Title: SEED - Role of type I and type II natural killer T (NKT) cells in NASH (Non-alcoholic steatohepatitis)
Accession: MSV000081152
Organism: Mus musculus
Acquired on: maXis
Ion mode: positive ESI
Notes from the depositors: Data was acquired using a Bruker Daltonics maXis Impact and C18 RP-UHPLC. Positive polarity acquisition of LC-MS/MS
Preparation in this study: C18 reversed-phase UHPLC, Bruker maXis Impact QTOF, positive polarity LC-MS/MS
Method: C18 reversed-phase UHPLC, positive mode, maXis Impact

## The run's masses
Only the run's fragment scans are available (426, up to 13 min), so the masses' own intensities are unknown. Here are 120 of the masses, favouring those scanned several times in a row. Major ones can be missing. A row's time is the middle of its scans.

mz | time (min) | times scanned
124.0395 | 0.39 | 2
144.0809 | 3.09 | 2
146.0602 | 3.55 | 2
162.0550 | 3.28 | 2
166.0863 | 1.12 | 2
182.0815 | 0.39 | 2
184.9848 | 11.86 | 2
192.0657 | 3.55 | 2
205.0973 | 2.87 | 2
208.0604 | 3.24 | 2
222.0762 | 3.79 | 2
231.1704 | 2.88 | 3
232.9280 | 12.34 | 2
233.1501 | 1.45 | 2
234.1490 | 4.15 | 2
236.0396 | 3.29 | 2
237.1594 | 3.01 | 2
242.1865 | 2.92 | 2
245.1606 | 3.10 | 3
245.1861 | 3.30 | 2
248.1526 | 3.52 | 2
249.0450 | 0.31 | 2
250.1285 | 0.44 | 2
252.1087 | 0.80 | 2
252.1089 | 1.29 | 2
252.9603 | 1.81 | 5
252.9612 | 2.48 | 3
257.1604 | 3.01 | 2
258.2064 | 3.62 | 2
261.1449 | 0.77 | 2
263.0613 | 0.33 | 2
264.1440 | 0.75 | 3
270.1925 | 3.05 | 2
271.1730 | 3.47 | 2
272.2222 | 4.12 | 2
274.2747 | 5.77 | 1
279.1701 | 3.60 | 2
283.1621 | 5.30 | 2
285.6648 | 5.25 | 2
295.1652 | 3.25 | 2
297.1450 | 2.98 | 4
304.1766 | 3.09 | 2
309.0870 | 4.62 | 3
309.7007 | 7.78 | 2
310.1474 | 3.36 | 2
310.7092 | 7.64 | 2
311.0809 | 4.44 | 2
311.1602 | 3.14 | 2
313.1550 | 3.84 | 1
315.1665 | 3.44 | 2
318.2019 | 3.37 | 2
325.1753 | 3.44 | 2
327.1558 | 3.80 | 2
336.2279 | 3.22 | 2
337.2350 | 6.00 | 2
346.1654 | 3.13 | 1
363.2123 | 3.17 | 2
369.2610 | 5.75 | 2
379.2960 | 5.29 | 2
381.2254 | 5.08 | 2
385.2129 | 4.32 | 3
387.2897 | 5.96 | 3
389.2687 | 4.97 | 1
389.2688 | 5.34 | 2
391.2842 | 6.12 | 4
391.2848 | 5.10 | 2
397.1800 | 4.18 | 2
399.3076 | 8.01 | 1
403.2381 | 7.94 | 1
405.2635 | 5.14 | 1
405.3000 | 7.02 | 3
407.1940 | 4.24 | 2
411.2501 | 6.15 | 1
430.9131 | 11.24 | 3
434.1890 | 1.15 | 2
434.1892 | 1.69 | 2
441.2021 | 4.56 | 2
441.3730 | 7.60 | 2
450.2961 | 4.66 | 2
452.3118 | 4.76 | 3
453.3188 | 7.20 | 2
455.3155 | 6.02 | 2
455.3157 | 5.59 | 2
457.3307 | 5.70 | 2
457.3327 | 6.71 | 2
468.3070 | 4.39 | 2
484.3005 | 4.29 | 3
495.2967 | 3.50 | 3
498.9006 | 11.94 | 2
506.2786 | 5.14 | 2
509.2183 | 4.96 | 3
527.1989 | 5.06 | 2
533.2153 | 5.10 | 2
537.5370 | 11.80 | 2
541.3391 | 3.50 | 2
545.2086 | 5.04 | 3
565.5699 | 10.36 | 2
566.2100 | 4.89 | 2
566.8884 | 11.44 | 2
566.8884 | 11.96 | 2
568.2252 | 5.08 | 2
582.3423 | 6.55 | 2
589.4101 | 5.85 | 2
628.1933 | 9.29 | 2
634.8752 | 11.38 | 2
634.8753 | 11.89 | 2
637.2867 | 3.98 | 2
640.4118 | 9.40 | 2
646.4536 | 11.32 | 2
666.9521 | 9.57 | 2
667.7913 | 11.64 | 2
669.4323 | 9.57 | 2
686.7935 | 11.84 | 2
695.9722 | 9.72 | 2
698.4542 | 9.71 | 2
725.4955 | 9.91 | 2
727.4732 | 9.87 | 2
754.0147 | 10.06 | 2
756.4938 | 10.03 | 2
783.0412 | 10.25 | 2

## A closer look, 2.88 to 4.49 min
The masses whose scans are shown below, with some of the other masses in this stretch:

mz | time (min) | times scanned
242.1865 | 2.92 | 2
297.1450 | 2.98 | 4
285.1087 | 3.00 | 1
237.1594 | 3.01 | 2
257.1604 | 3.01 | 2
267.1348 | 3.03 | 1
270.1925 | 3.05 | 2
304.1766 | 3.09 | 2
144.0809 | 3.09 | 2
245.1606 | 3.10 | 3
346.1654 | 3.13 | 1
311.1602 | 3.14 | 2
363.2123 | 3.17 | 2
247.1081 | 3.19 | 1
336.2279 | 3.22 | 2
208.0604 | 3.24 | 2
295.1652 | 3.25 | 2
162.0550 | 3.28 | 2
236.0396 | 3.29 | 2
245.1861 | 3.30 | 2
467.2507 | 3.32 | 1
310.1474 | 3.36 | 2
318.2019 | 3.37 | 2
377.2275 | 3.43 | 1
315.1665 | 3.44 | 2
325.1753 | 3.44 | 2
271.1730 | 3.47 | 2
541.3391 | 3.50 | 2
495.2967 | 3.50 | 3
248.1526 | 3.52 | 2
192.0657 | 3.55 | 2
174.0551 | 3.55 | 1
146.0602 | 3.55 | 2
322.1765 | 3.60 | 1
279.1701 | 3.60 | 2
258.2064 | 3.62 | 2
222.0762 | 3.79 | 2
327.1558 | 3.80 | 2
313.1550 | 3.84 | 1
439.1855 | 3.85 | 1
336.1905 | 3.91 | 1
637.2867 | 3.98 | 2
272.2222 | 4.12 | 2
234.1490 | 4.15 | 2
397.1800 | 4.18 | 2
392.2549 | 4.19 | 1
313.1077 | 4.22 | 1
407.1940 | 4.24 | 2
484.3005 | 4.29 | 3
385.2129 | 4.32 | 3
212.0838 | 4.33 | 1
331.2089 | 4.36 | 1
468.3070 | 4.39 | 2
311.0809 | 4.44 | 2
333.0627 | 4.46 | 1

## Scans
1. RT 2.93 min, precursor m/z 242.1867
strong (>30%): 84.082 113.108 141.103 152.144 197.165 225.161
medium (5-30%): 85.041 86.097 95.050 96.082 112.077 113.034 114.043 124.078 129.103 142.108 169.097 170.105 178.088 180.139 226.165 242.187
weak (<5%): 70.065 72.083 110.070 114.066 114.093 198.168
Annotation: Likely formula C12H23N3O2 ([M+H]+, ion C12H24N3O2+). Confidence 0.82.
Possible structures for C12H23N3O2 [M+H]+ (probability):
3-(4-aminobutyl)-6-(2-methylpropyl)piperazine-2,5-dione, CC(C)CC1NC(=O)C(CCCCN)NC1=O 0.25
3-(4-aminobutyl)-6-[(2S)-butan-2-yl]piperazine-2,5-dione, CCC(C)C1NC(=O)C(CCCCN)NC1=O (in silico) 0.06
not listed 0.69
Peak formulas, by exact mass:
70.065 = C4H8N+
84.082 = C5H10N+
85.041 = C3H5N2O+
86.097 = C5H12N+
95.050 = C6H7O+
112.077 = C6H10NO+
113.034 = C4H5N2O2+
113.108 = C6H13N2+
129.103 = C6H13N2O+
141.103 = C7H13N2O+
152.144 = C10H18N+
169.097 = C8H13N2O2+
180.139 = C11H18NO+
197.165 = C11H21N2O+
225.161 = C12H21N2O2+
242.187 = precursor

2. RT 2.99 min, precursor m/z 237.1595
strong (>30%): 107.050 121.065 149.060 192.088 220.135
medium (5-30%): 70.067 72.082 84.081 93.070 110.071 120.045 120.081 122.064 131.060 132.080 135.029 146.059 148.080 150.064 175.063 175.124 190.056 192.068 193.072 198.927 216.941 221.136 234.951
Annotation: Ion formula probably C13H21N2O2+. The call may need more than this one scan. Confidence 0.55.
Possible structures for C13H20N2O2 [M+H]+ (probability):
NCCCCNC(=O)CCc1cccc(O)c1 (in silico) 0.09
N-(4-aminobutyl)-3-(2-hydroxyphenyl)propanamide, NCCCCNC(=O)CCc1ccccc1O 0.03
not listed 0.88
Peak formulas, by exact mass:
84.081 = C5H10N+
93.070 = C7H9+
107.050 = C7H7O+
120.045 = C7H6NO+
120.081 = C8H10N+
121.065 = C8H9O+
149.060 = C9H9O2+
175.124 = C11H15N2+

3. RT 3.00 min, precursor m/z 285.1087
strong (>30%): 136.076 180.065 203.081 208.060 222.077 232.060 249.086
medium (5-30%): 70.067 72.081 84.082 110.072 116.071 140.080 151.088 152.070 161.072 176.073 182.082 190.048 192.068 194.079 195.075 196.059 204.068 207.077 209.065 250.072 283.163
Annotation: Neutral losses: H2O + NH3 to 250.072. Fragments with one fitting formula: 136.076 C8H10NO+, 116.071 C5H10NO2+, 84.082 C5H10N+, 72.081 C4H10N+. Commonly read as 136.076 (tyrosine immonium), 84.082 (lysine or pipecolate immonium), though other structures fit. No formula scored well. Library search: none.

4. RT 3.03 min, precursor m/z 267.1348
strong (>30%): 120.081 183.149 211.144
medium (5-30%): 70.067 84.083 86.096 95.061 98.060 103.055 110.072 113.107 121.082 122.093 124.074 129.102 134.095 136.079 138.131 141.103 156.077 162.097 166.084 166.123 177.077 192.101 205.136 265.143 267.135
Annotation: [M+H]+ of C13H18N2O4; a weak lead is H-Thr-Phe-OH, CC(O)C(N)C(=O)NC(Cc1ccccc1)C(=O)O or something close to it. Confidence 0.50. Likely class: Carboxylic acids and derivatives. This scan alone may not settle the call.
Possible structures for C13H18N2O4 [M+H]+ (probability):
H-Thr-Phe-OH, CC(O)C(N)C(=O)NC(Cc1ccccc1)C(=O)O 0.20
not listed 0.80
Peak formulas, by exact mass:
86.096 = C5H12N+
95.061 = C5H7N2+
98.060 = C5H8NO+
103.055 = C8H7+
113.107 = C6H13N2+
120.081 = C8H10N+
129.102 = C6H13N2O+
141.103 = C7H13N2O+
166.123 = C10H16NO+
183.149 = C10H19N2O+
211.144 = C11H19N2O2+
267.135 = precursor

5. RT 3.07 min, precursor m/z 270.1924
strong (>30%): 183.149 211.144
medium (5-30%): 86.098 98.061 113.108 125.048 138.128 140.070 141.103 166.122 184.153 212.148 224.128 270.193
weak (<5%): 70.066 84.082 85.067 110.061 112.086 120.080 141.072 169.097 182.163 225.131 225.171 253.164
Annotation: [M+H]+ of C12H23N5O2; a weak lead is cyclo(L-Leu-Arg), CC(C)CC1NC(=O)C(CCCNC(=N)N)NC1=O or something close to it. Confidence 0.52. Likely class: Carboxylic acids and derivatives.
Possible structures for C12H23N5O2 [M+H]+ (probability):
cyclo(L-Leu-Arg), CC(C)CC1NC(=O)C(CCCNC(=N)N)NC1=O 0.41
CCC(C)C1NC(=O)C(CCCNC(=N)N)NC1=O (in silico) 0.05
not listed 0.54
Peak formulas, by exact mass:
70.066 = C4H8N+
98.061 = C5H8NO+
110.061 = C6H8NO+
113.108 = C6H13N2+
125.048 = C6H7NO2+•
138.128 = C9H16N+
140.070 = C7H10NO2+
141.103 = C7H13N2O+
166.122 = C10H16NO+
183.149 = C10H19N2O+
211.144 = C11H19N2O2+
270.193 = precursor

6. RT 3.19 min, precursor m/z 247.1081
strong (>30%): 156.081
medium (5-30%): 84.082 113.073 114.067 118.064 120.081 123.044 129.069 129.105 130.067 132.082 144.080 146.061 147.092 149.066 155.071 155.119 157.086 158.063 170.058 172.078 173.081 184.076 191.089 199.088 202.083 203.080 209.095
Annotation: Likely formula C13H14N2O3 ([M+H]+, ion C13H15N2O3+). Confidence 0.78.
Peak formulas, by exact mass:
120.081 = C8H10N+
123.044 = C7H7O2+
129.069 = C10H9+
132.082 = C9H10N+
144.080 = C10H10N+
146.061 = C9H8NO+
147.092 = C9H11N2+
155.071 = C8H11O3+
156.081 = C11H10N+
184.076 = C12H10NO+

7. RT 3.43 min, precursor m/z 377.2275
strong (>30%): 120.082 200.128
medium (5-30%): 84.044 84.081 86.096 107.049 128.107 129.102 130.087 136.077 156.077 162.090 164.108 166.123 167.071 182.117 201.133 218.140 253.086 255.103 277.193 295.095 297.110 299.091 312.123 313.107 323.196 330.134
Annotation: Neutral losses: 3 H2O to 323.196. Fragments with one fitting formula: 167.071 C9H11O3+, 166.123 C10H16NO+, 164.108 C10H14NO+, 156.077 C6H10N3O2+, 130.087 C6H12NO2+, 129.102 C6H13N2O+, 107.049 C7H7O+, 86.096 C5H12N+, 84.081 C5H10N+, 84.044 C4H6NO+. Commonly read as 86.096 (leucine or isoleucine immonium), though other structures fit. No formula scored well. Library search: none.

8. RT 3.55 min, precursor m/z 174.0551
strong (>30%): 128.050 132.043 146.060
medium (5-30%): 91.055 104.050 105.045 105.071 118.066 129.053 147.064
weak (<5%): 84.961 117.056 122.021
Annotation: [M+H-H2O]+ of C10H9NO3; best candidate, uncertain: (2-oxo-2,3-dihydro-1H-indol-3-yl)acetic acid, O=C(O)CC1C(O)=Nc2ccccc21. This ion alone may not settle the call. Confidence 0.52.
Peak formulas, by exact mass:
91.055 = C7H7+
104.050 = C7H6N+
118.066 = C8H8N+
128.050 = C9H6N+
146.060 = C9H8NO+

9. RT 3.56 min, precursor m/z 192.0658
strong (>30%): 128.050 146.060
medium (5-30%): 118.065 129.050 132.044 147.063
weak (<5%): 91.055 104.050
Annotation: Elutes with scan 8, and the two masses fit one molecule, C10H9NO3, as [M+H-H2O]+ there and [M+H]+ here. [M+H]+, C10H9NO3, O=C(O)CC1C(=O)Nc2ccccc21, (2-oxo-2,3-dihydro-1H-indol-3-yl)acetic acid [level 2] The spectrum does not separate it from 2-oxo-1,2,3,4-tetrahydroquinoline-4-carboxylic acid (O=C1CC(C(=O)O)c2ccccc2N1). Compound class: Organoheterocyclic compounds / Indoles and derivatives.
Peak formulas, by exact mass:
91.055 = C7H7+
104.050 = C7H6N+
118.065 = C8H8N+
128.050 = C9H6N+
132.044 = C8H6NO+
146.060 = C9H8NO+

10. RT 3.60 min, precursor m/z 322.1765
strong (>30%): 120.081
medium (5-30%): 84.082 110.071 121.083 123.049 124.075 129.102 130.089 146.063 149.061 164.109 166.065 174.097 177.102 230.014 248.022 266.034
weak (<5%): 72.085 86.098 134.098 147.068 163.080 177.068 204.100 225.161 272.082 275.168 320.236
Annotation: Likely formula C16H23N3O4 ([M+H]+, ion C16H24N3O4+). Confidence 0.78. Likely class: Carboxylic acids and derivatives.
Possible structures for C16H23N3O4 [M+H]+ (probability):
Phe-Gly-Val, CC(C)C(NC(=O)CNC(=O)C(N)Cc1ccccc1)C(=O)O 0.20
Gly-Phe-Val, CC(C)C(NC(=O)C(Cc1ccccc1)NC(=O)CN)C(=O)O 0.08
Phe-Val-Gly, CC(C)C(NC(=O)C(N)Cc1ccccc1)C(=O)NCC(=O)O 0.04
not listed 0.68
Peak formulas, by exact mass:
110.071 = C5H8N3+
120.081 = C8H10N+
124.075 = C7H10NO+
129.102 = C6H13N2O+
149.061 = C9H9O2+
166.065 = C12H8N+
177.102 = C10H13N2O+
225.161 = C12H21N2O2+

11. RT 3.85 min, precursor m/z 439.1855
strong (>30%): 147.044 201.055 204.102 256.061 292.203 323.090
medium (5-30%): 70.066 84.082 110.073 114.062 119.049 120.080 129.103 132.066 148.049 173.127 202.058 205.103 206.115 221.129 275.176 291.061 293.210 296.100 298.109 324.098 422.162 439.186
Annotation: Likely formula C24H26N2O6 ([M+H]+, ion C24H27N2O6+). Confidence 0.71.
Peak formulas, by exact mass:
70.066 = C4H8N+
84.082 = C5H10N+
119.049 = C8H7O+
120.080 = C8H10N+
129.103 = C6H13N2O+
132.066 = C5H10NO3+
147.044 = C9H7O2+
201.055 = C12H9O3+
204.102 = C12H14NO2+
221.129 = C12H17N2O2+
256.061 = C14H10NO4+
275.176 = C16H23N2O2+
291.061 = C13H11N2O6+
298.109 = C17H16NO4+
422.162 = C24H24NO6+
439.186 = precursor

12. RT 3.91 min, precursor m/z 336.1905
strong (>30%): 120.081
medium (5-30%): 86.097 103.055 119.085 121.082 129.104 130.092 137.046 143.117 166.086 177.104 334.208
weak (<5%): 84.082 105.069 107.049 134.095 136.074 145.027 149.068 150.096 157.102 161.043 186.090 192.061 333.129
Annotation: Likely formula C17H25N3O4 ([M+H]+, ion C17H26N3O4+). This scan alone may not settle the call. Confidence 0.82.
Possible structures for C17H25N3O4 [M+H]+ (probability):
Gly-Leu-Phe, CC(C)CC(NC(=O)CN)C(=O)NC(Cc1ccccc1)C(=O)O 0.12
Ala-Val-Phe, CC(N)C(=O)NC(C(=O)NC(Cc1ccccc1)C(=O)O)C(C)C 0.05
Val-Ala-Phe, CC(NC(=O)C(N)C(C)C)C(=O)NC(Cc1ccccc1)C(=O)O 0.05
Leu-Gly-Phe, CC(C)CC(N)C(=O)NCC(=O)NC(Cc1ccccc1)C(=O)O 0.03
not listed 0.75
Peak formulas, by exact mass:
86.097 = C5H12N+
103.055 = C8H7+
107.049 = C7H7O+
120.081 = C8H10N+
143.117 = C7H15N2O+
166.086 = C9H12NO2+

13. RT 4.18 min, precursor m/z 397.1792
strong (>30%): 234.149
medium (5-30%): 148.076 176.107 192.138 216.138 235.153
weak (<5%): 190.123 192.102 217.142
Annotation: Ion formula probably C19H29N2O5S+. Confidence 0.81. Likely class: Carboxylic acids and derivatives.
Peak formulas, by exact mass:
148.076 = C9H10NO+
176.107 = C11H14NO+
192.138 = C12H18NO+
216.138 = C14H18NO+
234.149 = C14H20NO2+

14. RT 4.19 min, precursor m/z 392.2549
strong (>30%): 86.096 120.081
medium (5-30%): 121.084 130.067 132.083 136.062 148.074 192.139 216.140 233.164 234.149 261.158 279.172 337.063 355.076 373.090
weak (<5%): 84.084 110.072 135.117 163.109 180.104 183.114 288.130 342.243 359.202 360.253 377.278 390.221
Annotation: [M+H]+ of C21H33N3O4; a weak lead is Phe-Leu-Ile, CCC(C)C(NC(=O)C(CC(C)C)NC(=O)C(N)Cc1ccccc1)C(=O)O or something close to it. Confidence 0.52. Likely class: Polypeptides.
Peak formulas, by exact mass:
86.096 = C5H12N+
120.081 = C8H10N+
192.139 = C12H18NO+
233.164 = C14H21N2O+
234.149 = C14H20NO2+
279.172 = C15H23N2O3+

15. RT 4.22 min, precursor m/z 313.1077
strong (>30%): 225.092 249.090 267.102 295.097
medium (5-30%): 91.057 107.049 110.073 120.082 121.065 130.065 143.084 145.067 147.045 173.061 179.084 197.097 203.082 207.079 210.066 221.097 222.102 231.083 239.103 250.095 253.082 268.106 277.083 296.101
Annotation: Likely formula C18H16O5 ([M+H]+, ion C18H17O5+). This scan alone may not settle the call. Confidence 0.76.
Peak formulas, by exact mass:
107.049 = C7H7O+
121.065 = C8H9O+
147.045 = C9H7O2+
173.061 = C11H9O2+
197.097 = C14H13O+
221.097 = C16H13O+
267.102 = C17H15O3+
295.097 = C18H15O4+

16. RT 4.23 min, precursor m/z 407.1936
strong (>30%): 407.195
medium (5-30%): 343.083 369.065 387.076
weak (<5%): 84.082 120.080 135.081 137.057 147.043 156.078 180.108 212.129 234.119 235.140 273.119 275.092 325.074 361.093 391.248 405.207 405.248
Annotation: Composition C22H28N2NaO4+; not identified further. This ion alone may not settle the call.

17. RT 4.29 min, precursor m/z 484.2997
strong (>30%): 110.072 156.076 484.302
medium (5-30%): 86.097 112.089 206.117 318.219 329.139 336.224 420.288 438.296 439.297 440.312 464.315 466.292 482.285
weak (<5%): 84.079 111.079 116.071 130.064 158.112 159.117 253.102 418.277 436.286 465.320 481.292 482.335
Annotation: Neutral losses: CH2O2 to 438.296. Ranked ion formulas (unconfirmed): C28H42N3O2S+ 0.52. If right, neutral C28H41N3O2S, [M+H]+. Assuming C28H42N3O2S+: assigned ions: 438.296 C27H40N3S+, 418.277 C25H40NO2S+, 318.219 C18H28N3O2+, 206.117 C12H16NO2+, 159.117 C12H15+, 156.076 C6H10N3O2+, 116.071 C5H10NO2+, 110.072 C5H8N3+, 86.097 C5H12N+. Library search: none.

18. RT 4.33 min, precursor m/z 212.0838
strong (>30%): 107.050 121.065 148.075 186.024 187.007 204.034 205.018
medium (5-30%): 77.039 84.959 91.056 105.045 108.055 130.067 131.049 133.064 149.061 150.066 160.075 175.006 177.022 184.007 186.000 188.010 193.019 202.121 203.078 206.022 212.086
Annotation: Fragments with one fitting formula: 121.065 C8H9O+, 107.050 C7H7O+, 105.045 C6H5N2+, 77.039 C6H5+. No formula scored well. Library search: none.

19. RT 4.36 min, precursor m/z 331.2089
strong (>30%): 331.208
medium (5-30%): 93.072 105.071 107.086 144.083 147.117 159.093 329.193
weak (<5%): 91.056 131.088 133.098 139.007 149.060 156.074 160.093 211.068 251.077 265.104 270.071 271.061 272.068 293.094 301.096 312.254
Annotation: Fragments with one fitting formula: 147.117 C11H15+, 107.086 C8H11+, 105.071 C8H9+. No formula scored well. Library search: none.

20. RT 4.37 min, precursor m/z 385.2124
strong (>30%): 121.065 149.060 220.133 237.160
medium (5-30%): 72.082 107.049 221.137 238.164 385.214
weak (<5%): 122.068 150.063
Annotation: Composition C22H29N2O4+; not identified further. Confidence 0.99.
Peak formulas, by exact mass:
107.049 = C7H7O+
121.065 = C8H9O+
149.060 = C9H9O2+
220.133 = C13H18NO2+
237.160 = C13H21N2O2+
385.214 = precursor

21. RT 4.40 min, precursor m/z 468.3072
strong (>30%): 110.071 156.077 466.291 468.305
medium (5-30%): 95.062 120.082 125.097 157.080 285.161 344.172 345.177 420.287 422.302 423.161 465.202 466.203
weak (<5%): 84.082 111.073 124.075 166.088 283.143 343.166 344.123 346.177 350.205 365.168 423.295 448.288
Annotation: Likely formula C24H41N3O6 ([M+H]+, ion C24H42N3O6+). This scan alone may not settle the call. Confidence 0.79.
Possible structures for C24H41N3O6 [M+H]+ (probability):
CCCCCCCCC1OOC(CCCCCCCC(=O)NC(Cc2cnc[nH]2)C(=O)O)O1 (in silico) 0.11
not listed 0.89
Peak formulas, by exact mass:
110.071 = C5H8N3+
120.082 = C8H10N+
125.097 = C8H13O+
156.077 = C6H10N3O2+
420.287 = C23H38N3O4+
422.302 = C23H40N3O4+
468.305 = precursor

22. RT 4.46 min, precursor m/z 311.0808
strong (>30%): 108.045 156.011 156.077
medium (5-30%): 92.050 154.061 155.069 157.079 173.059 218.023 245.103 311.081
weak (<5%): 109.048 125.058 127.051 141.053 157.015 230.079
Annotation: Likely Sulfadimethoxine, COc1cc(NS(=O)(=O)c2ccc(N)cc2)nc(OC)n1 (C12H14N4O4S, [M+H]+). Confidence 0.79. Likely class: Benzene and substituted derivatives.
Possible structures for C12H14N4O4S [M+H]+ (probability):
Sulfadimethoxine, COc1cc(NS(=O)(=O)c2ccc(N)cc2)nc(OC)n1 0.79
sulphamoprine, COc1cc(OC)nc(NS(=O)(=O)c2ccc(N)cc2)n1 0.09
Sulfadoxine, COc1ncnc(NS(=O)(=O)c2ccc(N)cc2)c1OC 0.05
not listed 0.07
Peak formulas, by exact mass:
92.050 = C6H6N+ from *c1ccc(N)cc1
108.045 = C6H6NO+
154.061 = C6H8N3O2+ from *Nc1cc(OC)nc(OC)n1
156.011 = C6H6NO2S+ from *S(=O)(=O)c1ccc(N)cc1
156.077 = C6H10N3O2+ from *Nc1cc(OC)nc(OC)n1
218.023 = C6H8N3O4S+ from *S(=O)(=O)Nc1cc(OC)nc(OC)n1
245.103 = C12H13N4O2+
311.081 = precursor

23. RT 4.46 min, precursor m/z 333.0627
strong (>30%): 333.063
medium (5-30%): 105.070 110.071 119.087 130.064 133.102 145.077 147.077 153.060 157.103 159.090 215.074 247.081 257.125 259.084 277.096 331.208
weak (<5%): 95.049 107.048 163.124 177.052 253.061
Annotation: Comes out with scan 22, and the two masses fit one molecule, C12H14N4O4S, as [M+H]+ there and [M+Na]+ here. That would make the ion C12H14N4NaO4S+.

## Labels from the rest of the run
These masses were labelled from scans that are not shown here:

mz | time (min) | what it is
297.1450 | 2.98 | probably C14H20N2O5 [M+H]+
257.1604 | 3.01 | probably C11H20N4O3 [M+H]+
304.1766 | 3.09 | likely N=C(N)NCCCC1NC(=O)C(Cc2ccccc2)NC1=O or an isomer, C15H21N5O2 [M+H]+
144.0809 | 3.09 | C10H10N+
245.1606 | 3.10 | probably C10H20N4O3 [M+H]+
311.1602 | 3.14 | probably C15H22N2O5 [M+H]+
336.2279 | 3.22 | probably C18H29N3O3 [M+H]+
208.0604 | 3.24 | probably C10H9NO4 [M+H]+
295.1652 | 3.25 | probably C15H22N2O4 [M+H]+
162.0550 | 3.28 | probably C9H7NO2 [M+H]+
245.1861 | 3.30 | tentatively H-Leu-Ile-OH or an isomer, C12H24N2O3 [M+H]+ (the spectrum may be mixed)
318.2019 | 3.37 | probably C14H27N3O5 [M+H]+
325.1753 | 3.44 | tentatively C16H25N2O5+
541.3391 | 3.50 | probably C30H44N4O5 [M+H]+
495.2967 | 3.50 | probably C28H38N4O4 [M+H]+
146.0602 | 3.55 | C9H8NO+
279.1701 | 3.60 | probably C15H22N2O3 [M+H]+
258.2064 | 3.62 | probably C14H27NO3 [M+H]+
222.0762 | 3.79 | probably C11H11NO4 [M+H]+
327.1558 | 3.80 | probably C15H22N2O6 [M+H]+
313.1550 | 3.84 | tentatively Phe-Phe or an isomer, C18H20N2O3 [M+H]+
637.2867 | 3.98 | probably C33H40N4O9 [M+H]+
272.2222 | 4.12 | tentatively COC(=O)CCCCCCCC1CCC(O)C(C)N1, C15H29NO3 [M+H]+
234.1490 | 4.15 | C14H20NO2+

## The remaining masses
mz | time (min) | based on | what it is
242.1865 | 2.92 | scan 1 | probably C12H23N3O2 [M+H]+
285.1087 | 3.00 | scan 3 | not assigned
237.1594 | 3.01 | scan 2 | tentatively C13H21N2O2+
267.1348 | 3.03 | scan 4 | tentatively H-Thr-Phe-OH or an isomer, C13H18N2O4 [M+H]+
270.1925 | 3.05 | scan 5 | tentatively cyclo(L-Leu-Arg) or an isomer, C12H23N5O2 [M+H]+
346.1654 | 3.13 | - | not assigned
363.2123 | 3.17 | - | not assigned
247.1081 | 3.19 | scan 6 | probably C13H14N2O3 [M+H]+
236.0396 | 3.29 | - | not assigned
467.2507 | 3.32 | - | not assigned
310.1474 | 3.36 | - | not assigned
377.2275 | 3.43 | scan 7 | not assigned
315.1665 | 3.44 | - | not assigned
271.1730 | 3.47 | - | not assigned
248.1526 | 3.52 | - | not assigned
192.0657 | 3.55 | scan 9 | putatively (2-oxo-2,3-dihydro-1H-indol-3-yl)acetic acid or an isomer, C10H9NO3 [M+H]+
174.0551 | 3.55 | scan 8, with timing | probably [M+H-H2O]+ of the molecule that gives 192.0657 (putatively (2-oxo-2,3-dihydro-1H-indol-3-yl)acetic acid or an isomer)
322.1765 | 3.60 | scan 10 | probably C16H23N3O4 [M+H]+
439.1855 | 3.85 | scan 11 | probably C24H26N2O6 [M+H]+
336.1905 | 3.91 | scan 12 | probably C17H25N3O4 [M+H]+
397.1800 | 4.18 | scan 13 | tentatively C19H29N2O5S+
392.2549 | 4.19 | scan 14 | tentatively Phe-Leu-Ile or an isomer, C21H33N3O4 [M+H]+
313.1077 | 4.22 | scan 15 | probably C18H16O5 [M+H]+
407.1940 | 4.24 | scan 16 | probably C22H28N2NaO4+
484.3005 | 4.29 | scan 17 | not assigned
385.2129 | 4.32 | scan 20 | C22H29N2O4+
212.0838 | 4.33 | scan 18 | not assigned
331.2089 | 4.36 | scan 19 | not assigned
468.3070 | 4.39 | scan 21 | probably C24H41N3O6 [M+H]+
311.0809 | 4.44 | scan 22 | likely Sulfadimethoxine, C12H14N4O4S [M+H]+, often an added standard
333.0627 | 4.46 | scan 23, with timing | probably [M+Na]+ of the molecule that gives 311.0809 (likely Sulfadimethoxine), often an added standard

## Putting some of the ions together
- At 3.55 min, 2 masses probably come from one molecule, putatively (2-oxo-2,3-dihydro-1H-indol-3-yl)acetic acid or an isomer (C10H9NO3): 192.0657 [M+H]+ and 174.0551 [M+H-H2O]+.
- At 4.44 min, 2 masses probably come from one molecule, likely Sulfadimethoxine (C12H14N4O4S), often an added standard: 311.0809 [M+H]+ and 333.0627 [M+Na]+.